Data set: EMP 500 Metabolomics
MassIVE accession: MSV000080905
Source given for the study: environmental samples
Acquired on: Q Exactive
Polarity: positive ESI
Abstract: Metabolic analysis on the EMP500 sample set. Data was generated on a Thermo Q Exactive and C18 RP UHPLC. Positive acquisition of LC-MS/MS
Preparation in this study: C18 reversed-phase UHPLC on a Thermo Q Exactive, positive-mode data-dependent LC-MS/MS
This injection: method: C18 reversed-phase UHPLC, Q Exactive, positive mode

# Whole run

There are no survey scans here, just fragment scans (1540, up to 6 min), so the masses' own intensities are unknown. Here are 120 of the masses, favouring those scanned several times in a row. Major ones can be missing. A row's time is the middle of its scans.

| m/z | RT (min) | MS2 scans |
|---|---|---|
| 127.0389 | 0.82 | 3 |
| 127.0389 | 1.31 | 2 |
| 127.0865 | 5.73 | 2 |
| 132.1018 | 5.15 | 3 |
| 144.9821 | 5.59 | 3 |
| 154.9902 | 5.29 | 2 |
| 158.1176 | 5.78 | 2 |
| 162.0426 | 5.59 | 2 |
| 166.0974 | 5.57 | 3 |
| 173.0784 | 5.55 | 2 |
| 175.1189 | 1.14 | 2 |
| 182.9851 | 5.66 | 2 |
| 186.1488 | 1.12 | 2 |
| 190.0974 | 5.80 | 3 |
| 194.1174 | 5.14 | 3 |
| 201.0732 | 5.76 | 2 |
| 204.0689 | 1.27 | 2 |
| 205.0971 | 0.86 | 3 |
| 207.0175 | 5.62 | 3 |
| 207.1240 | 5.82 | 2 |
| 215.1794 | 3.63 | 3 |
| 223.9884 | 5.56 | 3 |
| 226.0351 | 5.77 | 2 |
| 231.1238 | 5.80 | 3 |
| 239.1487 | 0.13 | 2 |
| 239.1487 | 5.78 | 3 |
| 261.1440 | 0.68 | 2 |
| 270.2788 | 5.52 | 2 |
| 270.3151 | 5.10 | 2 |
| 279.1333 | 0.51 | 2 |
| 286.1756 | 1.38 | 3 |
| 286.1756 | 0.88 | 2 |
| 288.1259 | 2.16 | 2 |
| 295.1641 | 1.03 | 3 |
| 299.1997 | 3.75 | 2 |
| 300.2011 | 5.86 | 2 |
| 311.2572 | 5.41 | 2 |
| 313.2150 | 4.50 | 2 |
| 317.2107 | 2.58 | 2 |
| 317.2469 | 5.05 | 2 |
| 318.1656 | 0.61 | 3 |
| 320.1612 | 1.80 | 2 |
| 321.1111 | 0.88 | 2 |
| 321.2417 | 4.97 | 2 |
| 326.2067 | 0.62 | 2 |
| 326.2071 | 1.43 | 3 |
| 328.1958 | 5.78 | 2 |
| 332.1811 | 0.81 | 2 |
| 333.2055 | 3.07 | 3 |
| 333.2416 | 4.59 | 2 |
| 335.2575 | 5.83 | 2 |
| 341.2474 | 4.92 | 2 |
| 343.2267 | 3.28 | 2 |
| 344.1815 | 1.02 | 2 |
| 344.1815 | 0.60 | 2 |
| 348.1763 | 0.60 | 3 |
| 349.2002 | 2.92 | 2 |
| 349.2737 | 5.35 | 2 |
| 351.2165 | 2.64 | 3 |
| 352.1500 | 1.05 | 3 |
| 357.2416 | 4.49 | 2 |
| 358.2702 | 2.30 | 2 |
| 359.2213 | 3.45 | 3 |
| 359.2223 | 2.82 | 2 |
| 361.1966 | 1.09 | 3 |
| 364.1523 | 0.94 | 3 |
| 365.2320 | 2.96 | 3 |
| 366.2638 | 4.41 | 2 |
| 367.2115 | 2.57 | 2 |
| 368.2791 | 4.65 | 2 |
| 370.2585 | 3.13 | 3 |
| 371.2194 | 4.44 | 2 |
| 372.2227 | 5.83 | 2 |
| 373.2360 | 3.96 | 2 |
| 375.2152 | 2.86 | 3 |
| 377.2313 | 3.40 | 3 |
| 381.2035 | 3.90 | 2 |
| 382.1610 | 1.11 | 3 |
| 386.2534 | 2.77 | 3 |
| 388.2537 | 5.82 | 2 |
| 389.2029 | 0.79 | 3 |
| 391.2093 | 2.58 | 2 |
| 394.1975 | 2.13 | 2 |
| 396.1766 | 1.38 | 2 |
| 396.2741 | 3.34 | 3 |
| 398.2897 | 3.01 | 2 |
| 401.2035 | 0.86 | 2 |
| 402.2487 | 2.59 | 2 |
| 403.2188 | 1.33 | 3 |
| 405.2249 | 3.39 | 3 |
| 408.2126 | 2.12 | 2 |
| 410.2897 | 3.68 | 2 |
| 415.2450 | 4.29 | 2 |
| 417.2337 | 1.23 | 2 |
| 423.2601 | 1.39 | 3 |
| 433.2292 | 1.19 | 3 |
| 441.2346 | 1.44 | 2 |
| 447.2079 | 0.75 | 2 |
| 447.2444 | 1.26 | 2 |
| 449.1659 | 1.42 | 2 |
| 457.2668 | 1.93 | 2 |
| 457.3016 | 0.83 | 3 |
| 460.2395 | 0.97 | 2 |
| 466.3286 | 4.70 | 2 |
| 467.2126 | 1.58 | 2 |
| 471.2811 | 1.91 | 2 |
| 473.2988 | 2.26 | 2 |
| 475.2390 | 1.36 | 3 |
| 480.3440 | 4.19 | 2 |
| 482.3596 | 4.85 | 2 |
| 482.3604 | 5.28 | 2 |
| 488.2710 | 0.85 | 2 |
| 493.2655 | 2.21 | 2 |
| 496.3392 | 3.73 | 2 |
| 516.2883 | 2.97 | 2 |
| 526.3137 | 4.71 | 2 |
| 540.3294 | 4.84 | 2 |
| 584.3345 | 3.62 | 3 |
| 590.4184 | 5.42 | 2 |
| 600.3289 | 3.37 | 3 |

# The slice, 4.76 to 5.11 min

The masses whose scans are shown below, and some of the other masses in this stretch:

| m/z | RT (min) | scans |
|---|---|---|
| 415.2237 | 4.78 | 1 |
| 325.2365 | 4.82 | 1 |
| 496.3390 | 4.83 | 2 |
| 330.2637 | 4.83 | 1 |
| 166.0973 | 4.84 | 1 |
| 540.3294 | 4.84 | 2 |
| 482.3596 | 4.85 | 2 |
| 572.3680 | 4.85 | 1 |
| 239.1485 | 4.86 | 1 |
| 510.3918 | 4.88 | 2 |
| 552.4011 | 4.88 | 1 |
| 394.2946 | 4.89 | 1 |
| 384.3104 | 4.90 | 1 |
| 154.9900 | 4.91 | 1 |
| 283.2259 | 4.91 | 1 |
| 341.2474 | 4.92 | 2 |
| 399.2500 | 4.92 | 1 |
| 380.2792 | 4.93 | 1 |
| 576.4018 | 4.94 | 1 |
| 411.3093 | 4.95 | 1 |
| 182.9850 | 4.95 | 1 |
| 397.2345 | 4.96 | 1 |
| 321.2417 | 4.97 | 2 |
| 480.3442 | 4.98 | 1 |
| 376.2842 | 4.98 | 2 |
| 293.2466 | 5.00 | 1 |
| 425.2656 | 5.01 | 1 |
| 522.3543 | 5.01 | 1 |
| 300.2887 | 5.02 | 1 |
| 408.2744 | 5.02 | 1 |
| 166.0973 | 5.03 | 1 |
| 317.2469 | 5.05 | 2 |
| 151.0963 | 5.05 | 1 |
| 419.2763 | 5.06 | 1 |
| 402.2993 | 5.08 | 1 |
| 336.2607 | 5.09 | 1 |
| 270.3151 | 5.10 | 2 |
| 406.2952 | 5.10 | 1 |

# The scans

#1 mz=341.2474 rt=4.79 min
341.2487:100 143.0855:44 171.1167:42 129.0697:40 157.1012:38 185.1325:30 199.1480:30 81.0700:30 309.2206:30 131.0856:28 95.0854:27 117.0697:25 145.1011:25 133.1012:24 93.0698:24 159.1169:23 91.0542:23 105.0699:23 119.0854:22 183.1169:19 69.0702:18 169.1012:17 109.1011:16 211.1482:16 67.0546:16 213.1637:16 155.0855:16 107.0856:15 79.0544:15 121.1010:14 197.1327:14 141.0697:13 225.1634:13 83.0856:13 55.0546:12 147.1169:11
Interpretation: The ion is C23H33O2+.
Annotated peaks: 341.2487 = C23H33O2+ precursor; 309.2206 = C22H29O+ loss of CH4O; 225.1634 = C17H21+; 213.1637 = C16H21+; 211.1482 = C16H19+; 199.1480 = C15H19+; 197.1327 = C15H17+; 185.1325 = C14H17+; 183.1169 = C14H15+; 171.1167 = C13H15+; 169.1012 = C13H13+; 159.1169 = C12H15+; 157.1012 = C12H13+; 155.0855 = C12H11+; 147.1169 = C11H15+; 145.1011 = C11H13+; 143.0855 = C11H11+; 141.0697 = C11H9+; 133.1012 = C10H13+; 131.0856 = C10H11+; 129.0697 = C10H9+; 121.1010 = C9H13+; 119.0854 = C9H11+; 117.0697 = C9H9+; 109.1011 = C8H13+; 107.0856 = C8H11+; 105.0699 = C8H9+; 95.0854 = C7H11+; 93.0698 = C7H9+; 91.0542 = C7H7+; 83.0856 = C6H11+; 81.0700 = C6H9+; 79.0544 = C6H7+; 69.0702 = C5H9+; 67.0546 = C5H7+; 55.0546 = C4H7+

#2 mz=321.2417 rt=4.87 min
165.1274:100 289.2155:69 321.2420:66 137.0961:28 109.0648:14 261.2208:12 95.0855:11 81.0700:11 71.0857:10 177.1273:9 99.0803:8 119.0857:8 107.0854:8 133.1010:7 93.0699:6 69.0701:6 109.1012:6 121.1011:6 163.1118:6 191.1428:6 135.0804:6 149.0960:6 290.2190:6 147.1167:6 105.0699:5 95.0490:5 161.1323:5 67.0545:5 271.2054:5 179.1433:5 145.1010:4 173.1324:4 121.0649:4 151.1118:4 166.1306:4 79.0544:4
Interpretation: The ion is C20H33O3+.
Annotated peaks: 321.2420 = C20H33O3+ precursor; 289.2155 = C19H29O2+ loss of CH4O; 271.2054 = C19H27O+; 261.2208 = C18H29O+ loss of C2H4O2; 191.1428 = C13H19O+; 179.1433 = C12H19O+; 177.1273 = C12H17O+; 173.1324 = C13H17+; 165.1274 = C11H17O+; 163.1118 = C11H15O+; 161.1323 = C12H17+; 151.1118 = C10H15O+; 149.0960 = C10H13O+; 147.1167 = C11H15+; 145.1010 = C11H13+; 137.0961 = C9H13O+; 135.0804 = C9H11O+; 133.1010 = C10H13+; 121.1011 = C9H13+; 121.0649 = C8H9O+; 119.0857 = C9H11+; 109.1012 = C8H13+; 109.0648 = C7H9O+; 107.0854 = C8H11+; 105.0699 = C8H9+; 99.0803 = C6H11O+; 95.0855 = C7H11+; 95.0490 = C6H7O+; 93.0699 = C7H9+; 81.0700 = C6H9+; 71.0857 = C5H11+; 69.0701 = C5H9+; 67.0545 = C5H7+

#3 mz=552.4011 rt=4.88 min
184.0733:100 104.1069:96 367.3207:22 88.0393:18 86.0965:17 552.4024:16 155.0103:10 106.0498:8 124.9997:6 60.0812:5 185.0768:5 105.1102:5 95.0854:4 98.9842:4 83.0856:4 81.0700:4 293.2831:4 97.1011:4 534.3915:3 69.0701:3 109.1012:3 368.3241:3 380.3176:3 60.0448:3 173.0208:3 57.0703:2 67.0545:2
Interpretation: Fragments are those of a lysophosphatidylcholine. Mass fits LPC 20:0, C28H58NO7P, as [M+H]+.
Annotated peaks: 552.4024 = C28H59NO7P+ precursor; 367.3207 = C23H43O3+; 184.0733 = C5H15NO4P+; 155.0103 = C3H8O5P+; 124.9997 = C2H6O4P+; 106.0498 = C3H8NO3+; 104.1069 = C5H14NO+; 98.9842 = H4O4P+; 95.0854 = C7H11+; 88.0393 = C3H6NO2+; 86.0965 = C5H12N+; 60.0812 = C3H10N+

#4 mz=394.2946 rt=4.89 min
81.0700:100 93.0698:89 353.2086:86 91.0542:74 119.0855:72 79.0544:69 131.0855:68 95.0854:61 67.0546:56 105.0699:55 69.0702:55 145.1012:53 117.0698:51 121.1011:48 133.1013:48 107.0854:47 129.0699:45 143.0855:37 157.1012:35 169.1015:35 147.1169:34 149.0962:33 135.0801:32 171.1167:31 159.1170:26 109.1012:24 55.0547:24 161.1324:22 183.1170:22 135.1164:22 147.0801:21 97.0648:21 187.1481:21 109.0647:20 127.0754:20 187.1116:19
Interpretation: Likely formula C23H36O4 ([M+NH4]+, ion C23H40NO4+).
Annotated peaks: 187.1481 = C14H19+; 187.1116 = C13H15O+; 183.1170 = C14H15+; 171.1167 = C13H15+; 169.1015 = C13H13+; 161.1324 = C12H17+; 159.1170 = C12H15+; 157.1012 = C12H13+; 149.0962 = C10H13O+; 147.1169 = C11H15+; 147.0801 = C10H11O+; 145.1012 = C11H13+; 143.0855 = C11H11+; 135.1164 = C10H15+; 135.0801 = C9H11O+; 133.1013 = C10H13+; 131.0855 = C10H11+; 129.0699 = C10H9+; 127.0754 = C7H11O2+; 121.1011 = C9H13+; 119.0855 = C9H11+; 117.0698 = C9H9+; 109.1012 = C8H13+; 109.0647 = C7H9O+; 107.0854 = C8H11+; 105.0699 = C8H9+; 97.0648 = C6H9O+; 95.0854 = C7H11+; 93.0698 = C7H9+; 91.0542 = C7H7+; 81.0700 = C6H9+; 79.0544 = C6H7+; 69.0702 = C5H9+; 67.0546 = C5H7+; 55.0547 = C4H7+

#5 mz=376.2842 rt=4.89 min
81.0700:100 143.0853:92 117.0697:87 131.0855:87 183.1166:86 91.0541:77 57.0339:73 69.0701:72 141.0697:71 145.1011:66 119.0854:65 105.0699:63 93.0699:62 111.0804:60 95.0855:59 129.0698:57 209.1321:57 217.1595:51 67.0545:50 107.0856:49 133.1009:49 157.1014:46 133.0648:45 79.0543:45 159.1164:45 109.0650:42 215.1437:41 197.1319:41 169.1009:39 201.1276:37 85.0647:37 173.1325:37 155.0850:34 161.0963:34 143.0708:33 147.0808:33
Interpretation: The ion is C23H38NO3+.
Annotated peaks: 217.1595 = C15H21O+; 215.1437 = C15H19O+; 201.1276 = C14H17O+; 197.1319 = C15H17+; 183.1166 = C14H15+; 173.1325 = C13H17+; 169.1009 = C13H13+; 161.0963 = C11H13O+; 159.1164 = C12H15+; 157.1014 = C12H13+; 155.0850 = C12H11+; 147.0808 = C10H11O+; 145.1011 = C11H13+; 143.0853 = C11H11+; 143.0708 = C7H11O3+; 141.0697 = C11H9+; 133.1009 = C10H13+; 133.0648 = C9H9O+; 131.0855 = C10H11+; 129.0698 = C10H9+; 119.0854 = C9H11+; 117.0697 = C9H9+; 111.0804 = C7H11O+; 109.0650 = C7H9O+; 107.0856 = C8H11+; 105.0699 = C8H9+; 95.0855 = C7H11+; 93.0699 = C7H9+; 91.0541 = C7H7+; 85.0647 = C5H9O+; 81.0700 = C6H9+; 79.0543 = C6H7+; 69.0701 = C5H9+; 67.0545 = C5H7+; 57.0339 = C3H5O+

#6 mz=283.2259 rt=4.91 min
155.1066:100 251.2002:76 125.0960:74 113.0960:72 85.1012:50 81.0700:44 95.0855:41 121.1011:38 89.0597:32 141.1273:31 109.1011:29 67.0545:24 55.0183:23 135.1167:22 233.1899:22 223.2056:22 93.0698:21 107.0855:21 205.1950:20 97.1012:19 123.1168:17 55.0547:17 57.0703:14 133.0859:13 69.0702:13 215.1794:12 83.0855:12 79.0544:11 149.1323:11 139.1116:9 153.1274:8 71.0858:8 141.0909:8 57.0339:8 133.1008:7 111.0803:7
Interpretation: A weak lead: FA 16:2;O methyl ester, C17H30O3, [M+H]+.
Annotated peaks: 251.2002 = C16H27O2+ loss of CH4O; 233.1899 = C16H25O+; 223.2056 = C15H27O+ loss of C2H4O2; 215.1794 = C16H23+; 205.1950 = C15H25+ loss of C2H6O3; 155.1066 = C9H15O2+; 153.1274 = C10H17O+; 149.1323 = C11H17+; 141.1273 = C9H17O+; 141.0909 = C8H13O2+; 139.1116 = C9H15O+; 135.1167 = C10H15+; 133.1008 = C10H13+; 125.0960 = C8H13O+; 123.1168 = C9H15+; 121.1011 = C9H13+; 113.0960 = C7H13O+; 111.0803 = C7H11O+; 109.1011 = C8H13+; 107.0855 = C8H11+; 97.1012 = C7H13+; 95.0855 = C7H11+; 93.0698 = C7H9+; 85.1012 = C6H13+; 83.0855 = C6H11+; 81.0700 = C6H9+; 79.0544 = C6H7+; 71.0858 = C5H11+; 69.0702 = C5H9+; 67.0545 = C5H7+; 57.0703 = C4H9+; 57.0339 = C3H5O+; 55.0547 = C4H7+; 55.0183 = C3H3O+

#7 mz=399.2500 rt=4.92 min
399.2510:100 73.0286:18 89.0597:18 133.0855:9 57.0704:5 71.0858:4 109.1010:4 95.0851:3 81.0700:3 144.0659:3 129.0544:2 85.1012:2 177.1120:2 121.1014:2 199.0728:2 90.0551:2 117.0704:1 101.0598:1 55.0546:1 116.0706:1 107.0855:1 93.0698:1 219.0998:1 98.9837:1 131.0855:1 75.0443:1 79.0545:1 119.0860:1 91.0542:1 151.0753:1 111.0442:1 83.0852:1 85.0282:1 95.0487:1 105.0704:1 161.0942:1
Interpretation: Elutes with scan 4, and the two masses fit one molecule, C23H36O4, as [M+NH4]+ there and [M+Na]+ here. Going by this scan only: Best ion formula, uncertain: C25H35O4+. This scan alone may not settle the call.
Annotated peaks: 399.2510 = C25H35O4+ precursor; 151.0753 = C9H11O2+; 131.0855 = C10H11+; 129.0544 = C6H9O3+; 121.1014 = C9H13+; 119.0860 = C9H11+; 117.0704 = C9H9+; 111.0442 = C6H7O2+; 109.1010 = C8H13+; 107.0855 = C8H11+; 105.0704 = C8H9+; 101.0598 = C5H9O2+; 95.0851 = C7H11+; 95.0487 = C6H7O+; 93.0698 = C7H9+; 91.0542 = C7H7+; 85.1012 = C6H13+; 85.0282 = C4H5O2+; 83.0852 = C6H11+; 81.0700 = C6H9+; 79.0545 = C6H7+; 75.0443 = C3H7O2+; 73.0286 = C3H5O2+; 71.0858 = C5H11+; 57.0704 = C4H9+; 55.0546 = C4H7+

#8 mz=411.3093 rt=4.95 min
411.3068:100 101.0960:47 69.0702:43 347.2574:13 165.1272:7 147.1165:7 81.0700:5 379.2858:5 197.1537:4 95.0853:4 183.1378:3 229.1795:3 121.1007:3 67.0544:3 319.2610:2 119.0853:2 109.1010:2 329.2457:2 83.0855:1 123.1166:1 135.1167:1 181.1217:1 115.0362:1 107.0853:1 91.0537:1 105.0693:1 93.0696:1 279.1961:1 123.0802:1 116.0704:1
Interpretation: Ranked ion formulas (unconfirmed): C24H43O5+, score 0.87. The first would be C24H42O5 as [M+H]+. If C24H43O5+: peaks explained: 379.2858 C23H39O4+, 347.2574 C22H35O3+, 329.2457 C22H33O2+, 229.1795 C13H25O3+, 197.1537 C12H21O2+, 183.1378 C11H19O2+, 165.1272 C11H17O+, 147.1165 C11H15+, 121.1007 C9H13+, 119.0853 C9H11+, 109.1010 C8H13+, 101.0960 C6H13O+, 95.0853 C7H11+, 81.0700 C6H9+, 69.0702 C5H9+, 67.0544 C5H7+.

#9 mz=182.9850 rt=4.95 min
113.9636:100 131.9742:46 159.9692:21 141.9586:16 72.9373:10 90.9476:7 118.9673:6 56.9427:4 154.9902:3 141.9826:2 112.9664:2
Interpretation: Likely inorganic or metal-containing ion.

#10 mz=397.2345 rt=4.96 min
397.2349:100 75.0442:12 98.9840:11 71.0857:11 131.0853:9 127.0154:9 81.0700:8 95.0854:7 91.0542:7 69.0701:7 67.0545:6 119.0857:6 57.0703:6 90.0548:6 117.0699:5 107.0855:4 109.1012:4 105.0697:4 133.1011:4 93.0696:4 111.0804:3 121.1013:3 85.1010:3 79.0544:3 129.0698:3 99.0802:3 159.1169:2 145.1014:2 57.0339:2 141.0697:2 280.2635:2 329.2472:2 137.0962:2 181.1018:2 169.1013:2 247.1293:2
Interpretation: Best ion formula, uncertain: C23H34NaO4+.
Annotated peaks: 397.2349 = C23H34NaO4+ precursor; 329.2472 = C22H33O2+ loss of CHNaO2; 247.1293 = C13H20NaO3+; 181.1018 = C14H13+; 169.1013 = C13H13+; 159.1169 = C12H15+; 145.1014 = C11H13+; 141.0697 = C11H9+; 137.0962 = C9H13O+; 133.1011 = C10H13+; 131.0853 = C10H11+; 129.0698 = C10H9+; 127.0154 = C7H4NaO+; 121.1013 = C9H13+; 119.0857 = C9H11+; 117.0699 = C9H9+; 111.0804 = C7H11O+; 109.1012 = C8H13+; 107.0855 = C8H11+; 105.0697 = C8H9+; 99.0802 = C6H11O+; 95.0854 = C7H11+; 93.0696 = C7H9+; 91.0542 = C7H7+; 85.1010 = C6H13+; 81.0700 = C6H9+; 79.0544 = C6H7+; 75.0442 = C3H7O2+; 71.0857 = C5H11+; 69.0701 = C5H9+; 67.0545 = C5H7+; 57.0703 = C4H9+; 57.0339 = C3H5O+
Candidates for C23H34O4 [M+Na]+, with the chance of each: Calcitroate, C=C1C(=CC=C2CCCC3(C)C2CCC3C(C)CC(=O)O)CC(O)CC1O 0.21; other 0.79

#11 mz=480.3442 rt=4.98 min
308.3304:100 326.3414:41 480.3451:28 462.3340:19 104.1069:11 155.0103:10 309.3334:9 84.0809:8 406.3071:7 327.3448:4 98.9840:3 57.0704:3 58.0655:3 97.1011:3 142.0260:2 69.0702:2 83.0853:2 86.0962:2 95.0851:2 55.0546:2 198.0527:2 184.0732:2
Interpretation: Probably LPE O-19:1, C24H50NO6P, as [M+H]+.
Annotated peaks: 480.3451 = C24H51NO6P+ precursor; 462.3340 = C24H49NO5P+ loss of H2O; 406.3071 = C21H45NO4P+ loss of C3H6O2; 326.3414 = C21H44NO+; 308.3304 = C21H42N+; 155.0103 = C3H8O5P+; 104.1069 = C5H14NO+; 84.0809 = C5H10N+

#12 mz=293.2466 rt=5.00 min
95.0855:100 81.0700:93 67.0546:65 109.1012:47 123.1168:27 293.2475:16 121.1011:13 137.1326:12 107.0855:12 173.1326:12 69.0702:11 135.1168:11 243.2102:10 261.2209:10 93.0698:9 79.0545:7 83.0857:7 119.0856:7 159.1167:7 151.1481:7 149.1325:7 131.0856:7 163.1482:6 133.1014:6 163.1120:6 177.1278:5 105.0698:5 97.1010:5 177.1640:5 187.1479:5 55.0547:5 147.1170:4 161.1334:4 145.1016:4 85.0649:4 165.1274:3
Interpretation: A weak lead: FA 18:3 methyl ester, C19H32O2, [M+H]+.
Annotated peaks: 293.2475 = C19H33O2+ precursor; 261.2209 = C18H29O+ loss of CH4O; 243.2102 = C18H27+; 177.1640 = C13H21+; 177.1278 = C12H17O+; 163.1482 = C12H19+; 163.1120 = C11H15O+; 161.1334 = C12H17+; 159.1167 = C12H15+; 151.1481 = C11H19+; 149.1325 = C11H17+; 147.1170 = C11H15+; 137.1326 = C10H17+; 135.1168 = C10H15+; 133.1014 = C10H13+; 131.0856 = C10H11+; 123.1168 = C9H15+; 121.1011 = C9H13+; 119.0856 = C9H11+; 109.1012 = C8H13+; 107.0855 = C8H11+; 105.0698 = C8H9+; 97.1010 = C7H13+; 95.0855 = C7H11+; 93.0698 = C7H9+; 83.0857 = C6H11+; 81.0700 = C6H9+; 79.0545 = C6H7+; 69.0702 = C5H9+; 67.0546 = C5H7+; 55.0547 = C4H7+

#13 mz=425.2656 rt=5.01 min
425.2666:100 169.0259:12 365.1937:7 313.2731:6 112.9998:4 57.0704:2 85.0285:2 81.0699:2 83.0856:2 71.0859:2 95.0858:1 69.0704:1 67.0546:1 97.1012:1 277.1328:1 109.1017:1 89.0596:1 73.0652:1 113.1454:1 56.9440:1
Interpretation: Tentatively CCCCCCCCCCCCCCCC(=O)OCC(O)COP(=O)(O)OC or a related isomer (C20H41O7P, [M+H]+). Likely class: Glycerophospholipids.
Annotated peaks: 425.2666 = C20H42O7P+ precursor; 313.2731 = C19H37O3+; 169.0259 = C4H10O5P+; 112.9998 = CH6O4P+; 109.1017 = C8H13+; 97.1012 = C7H13+; 95.0858 = C7H11+; 89.0596 = C4H9O2+; 85.0285 = C4H5O2+; 83.0856 = C6H11+; 81.0699 = C6H9+; 73.0652 = C4H9O+; 71.0859 = C5H11+; 69.0704 = C5H9+; 67.0546 = C5H7+; 57.0704 = C4H9+

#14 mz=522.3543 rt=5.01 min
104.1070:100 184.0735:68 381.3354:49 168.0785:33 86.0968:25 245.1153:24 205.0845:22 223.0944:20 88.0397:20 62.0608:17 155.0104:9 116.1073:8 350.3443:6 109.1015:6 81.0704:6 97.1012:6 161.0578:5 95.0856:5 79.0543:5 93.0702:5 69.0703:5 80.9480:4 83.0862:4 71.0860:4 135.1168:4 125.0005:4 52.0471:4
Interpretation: The ion is C26H53NO7P+. Likely class: Glycerophospholipids.
Annotated peaks: 381.3354 = C24H45O3+; 245.1153 = C8H22O6P+; 184.0735 = C5H15NO4P+; 168.0785 = C5H15NO3P+; 155.0104 = C3H8O5P+; 116.1073 = C6H14NO+; 109.1015 = C8H13+; 104.1070 = C5H14NO+; 97.1012 = C7H13+; 95.0856 = C7H11+; 93.0702 = C7H9+; 88.0397 = C3H6NO2+; 86.0968 = C5H12N+; 83.0862 = C6H11+; 81.0704 = C6H9+; 79.0543 = C6H7+; 69.0703 = C5H9+; 62.0608 = C2H8NO+

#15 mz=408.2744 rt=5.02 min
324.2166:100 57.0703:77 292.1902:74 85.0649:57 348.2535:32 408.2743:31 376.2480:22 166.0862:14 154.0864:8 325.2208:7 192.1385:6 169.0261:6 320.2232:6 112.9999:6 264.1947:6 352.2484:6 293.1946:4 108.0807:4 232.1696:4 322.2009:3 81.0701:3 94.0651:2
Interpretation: Best ion formula, uncertain: C23H38NO5+.
Annotated peaks: 408.2743 = C23H38NO5+ precursor; 376.2480 = C22H34NO4+ loss of CH4O; 352.2484 = C20H34NO4+ loss of C3H4O; 348.2535 = C21H34NO3+ loss of C2H4O2; 324.2166 = C18H30NO4+ loss of C5H8O; 320.2232 = C19H30NO3+ loss of C4H8O2; 292.1902 = C17H26NO3+; 264.1947 = C16H26NO2+; 192.1385 = C12H18NO+; 166.0862 = C9H12NO2+; 154.0864 = C8H12NO2+; 85.0649 = C5H9O+; 57.0703 = C4H9+

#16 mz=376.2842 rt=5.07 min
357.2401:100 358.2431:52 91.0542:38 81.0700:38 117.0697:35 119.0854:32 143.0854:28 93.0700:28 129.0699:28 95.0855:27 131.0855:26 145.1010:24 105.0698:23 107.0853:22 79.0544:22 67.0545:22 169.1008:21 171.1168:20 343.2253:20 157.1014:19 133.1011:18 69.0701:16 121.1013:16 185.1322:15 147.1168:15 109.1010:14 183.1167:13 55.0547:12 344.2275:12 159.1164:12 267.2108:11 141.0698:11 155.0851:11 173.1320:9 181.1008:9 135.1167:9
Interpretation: Likely formula C23H34O3 ([M+NH4]+, ion C23H38NO3+).
Annotated peaks: 267.2108 = C20H27+; 185.1322 = C14H17+; 183.1167 = C14H15+; 181.1008 = C14H13+; 173.1320 = C13H17+; 171.1168 = C13H15+; 169.1008 = C13H13+; 159.1164 = C12H15+; 157.1014 = C12H13+; 155.0851 = C12H11+; 147.1168 = C11H15+; 145.1010 = C11H13+; 143.0854 = C11H11+; 141.0698 = C11H9+; 135.1167 = C10H15+; 133.1011 = C10H13+; 131.0855 = C10H11+; 129.0699 = C10H9+; 121.1013 = C9H13+; 119.0854 = C9H11+; 117.0697 = C9H9+; 109.1010 = C8H13+; 107.0853 = C8H11+; 105.0698 = C8H9+; 95.0855 = C7H11+; 93.0700 = C7H9+; 91.0542 = C7H7+; 81.0700 = C6H9+; 79.0544 = C6H7+; 69.0701 = C5H9+; 67.0545 = C5H7+; 55.0547 = C4H7+

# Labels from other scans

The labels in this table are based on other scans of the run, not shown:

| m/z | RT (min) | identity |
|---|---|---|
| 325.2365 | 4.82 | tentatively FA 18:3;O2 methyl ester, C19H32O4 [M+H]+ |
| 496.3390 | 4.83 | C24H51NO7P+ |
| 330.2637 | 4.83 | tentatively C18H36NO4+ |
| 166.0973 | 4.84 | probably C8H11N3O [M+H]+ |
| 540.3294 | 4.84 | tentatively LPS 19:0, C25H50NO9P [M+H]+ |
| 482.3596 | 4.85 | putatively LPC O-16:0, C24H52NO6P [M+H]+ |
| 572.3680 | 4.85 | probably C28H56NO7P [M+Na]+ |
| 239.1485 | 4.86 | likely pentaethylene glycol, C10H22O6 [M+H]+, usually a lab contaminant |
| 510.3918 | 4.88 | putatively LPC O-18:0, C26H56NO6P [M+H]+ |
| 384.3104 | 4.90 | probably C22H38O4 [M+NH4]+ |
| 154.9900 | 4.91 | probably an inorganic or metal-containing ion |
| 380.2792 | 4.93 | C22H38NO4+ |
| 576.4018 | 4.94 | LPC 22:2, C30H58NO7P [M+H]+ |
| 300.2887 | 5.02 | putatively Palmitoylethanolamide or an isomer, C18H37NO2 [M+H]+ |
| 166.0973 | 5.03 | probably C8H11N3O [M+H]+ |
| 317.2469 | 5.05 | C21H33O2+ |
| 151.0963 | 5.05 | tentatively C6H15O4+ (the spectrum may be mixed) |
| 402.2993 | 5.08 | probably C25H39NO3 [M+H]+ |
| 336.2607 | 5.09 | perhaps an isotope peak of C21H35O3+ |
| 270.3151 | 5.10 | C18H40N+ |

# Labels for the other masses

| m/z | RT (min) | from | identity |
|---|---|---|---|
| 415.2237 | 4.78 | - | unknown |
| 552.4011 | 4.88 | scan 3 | LPC 20:0, C28H58NO7P [M+H]+ |
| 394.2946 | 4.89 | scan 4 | probably C23H36O4 [M+NH4]+ |
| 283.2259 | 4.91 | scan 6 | tentatively FA 16:2;O methyl ester, C17H30O3 [M+H]+ |
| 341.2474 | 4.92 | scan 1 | C23H33O2+ |
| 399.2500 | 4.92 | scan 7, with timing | tentatively C25H35O4+, though it may just be [M+Na]+ of the molecule that gives 394.2946 (C23H36O4) |
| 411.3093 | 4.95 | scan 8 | unknown |
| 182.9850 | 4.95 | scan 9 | probably an inorganic or metal-containing ion |
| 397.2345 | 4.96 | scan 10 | tentatively C23H34NaO4+ |
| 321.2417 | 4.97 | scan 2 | C20H33O3+ |
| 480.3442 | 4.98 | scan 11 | likely LPE O-19:1, C24H50NO6P [M+H]+ |
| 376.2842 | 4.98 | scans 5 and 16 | probably C23H34O3 [M+NH4]+ |
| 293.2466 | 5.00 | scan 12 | tentatively FA 18:3 methyl ester, C19H32O2 [M+H]+ |
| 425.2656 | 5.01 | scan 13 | tentatively CCCCCCCCCCCCCCCC(=O)OCC(O)COP(=O)(O)OC or an isomer, C20H41O7P [M+H]+ |
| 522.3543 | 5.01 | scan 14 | C26H53NO7P+ |
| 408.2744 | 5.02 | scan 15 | tentatively C23H38NO5+ |
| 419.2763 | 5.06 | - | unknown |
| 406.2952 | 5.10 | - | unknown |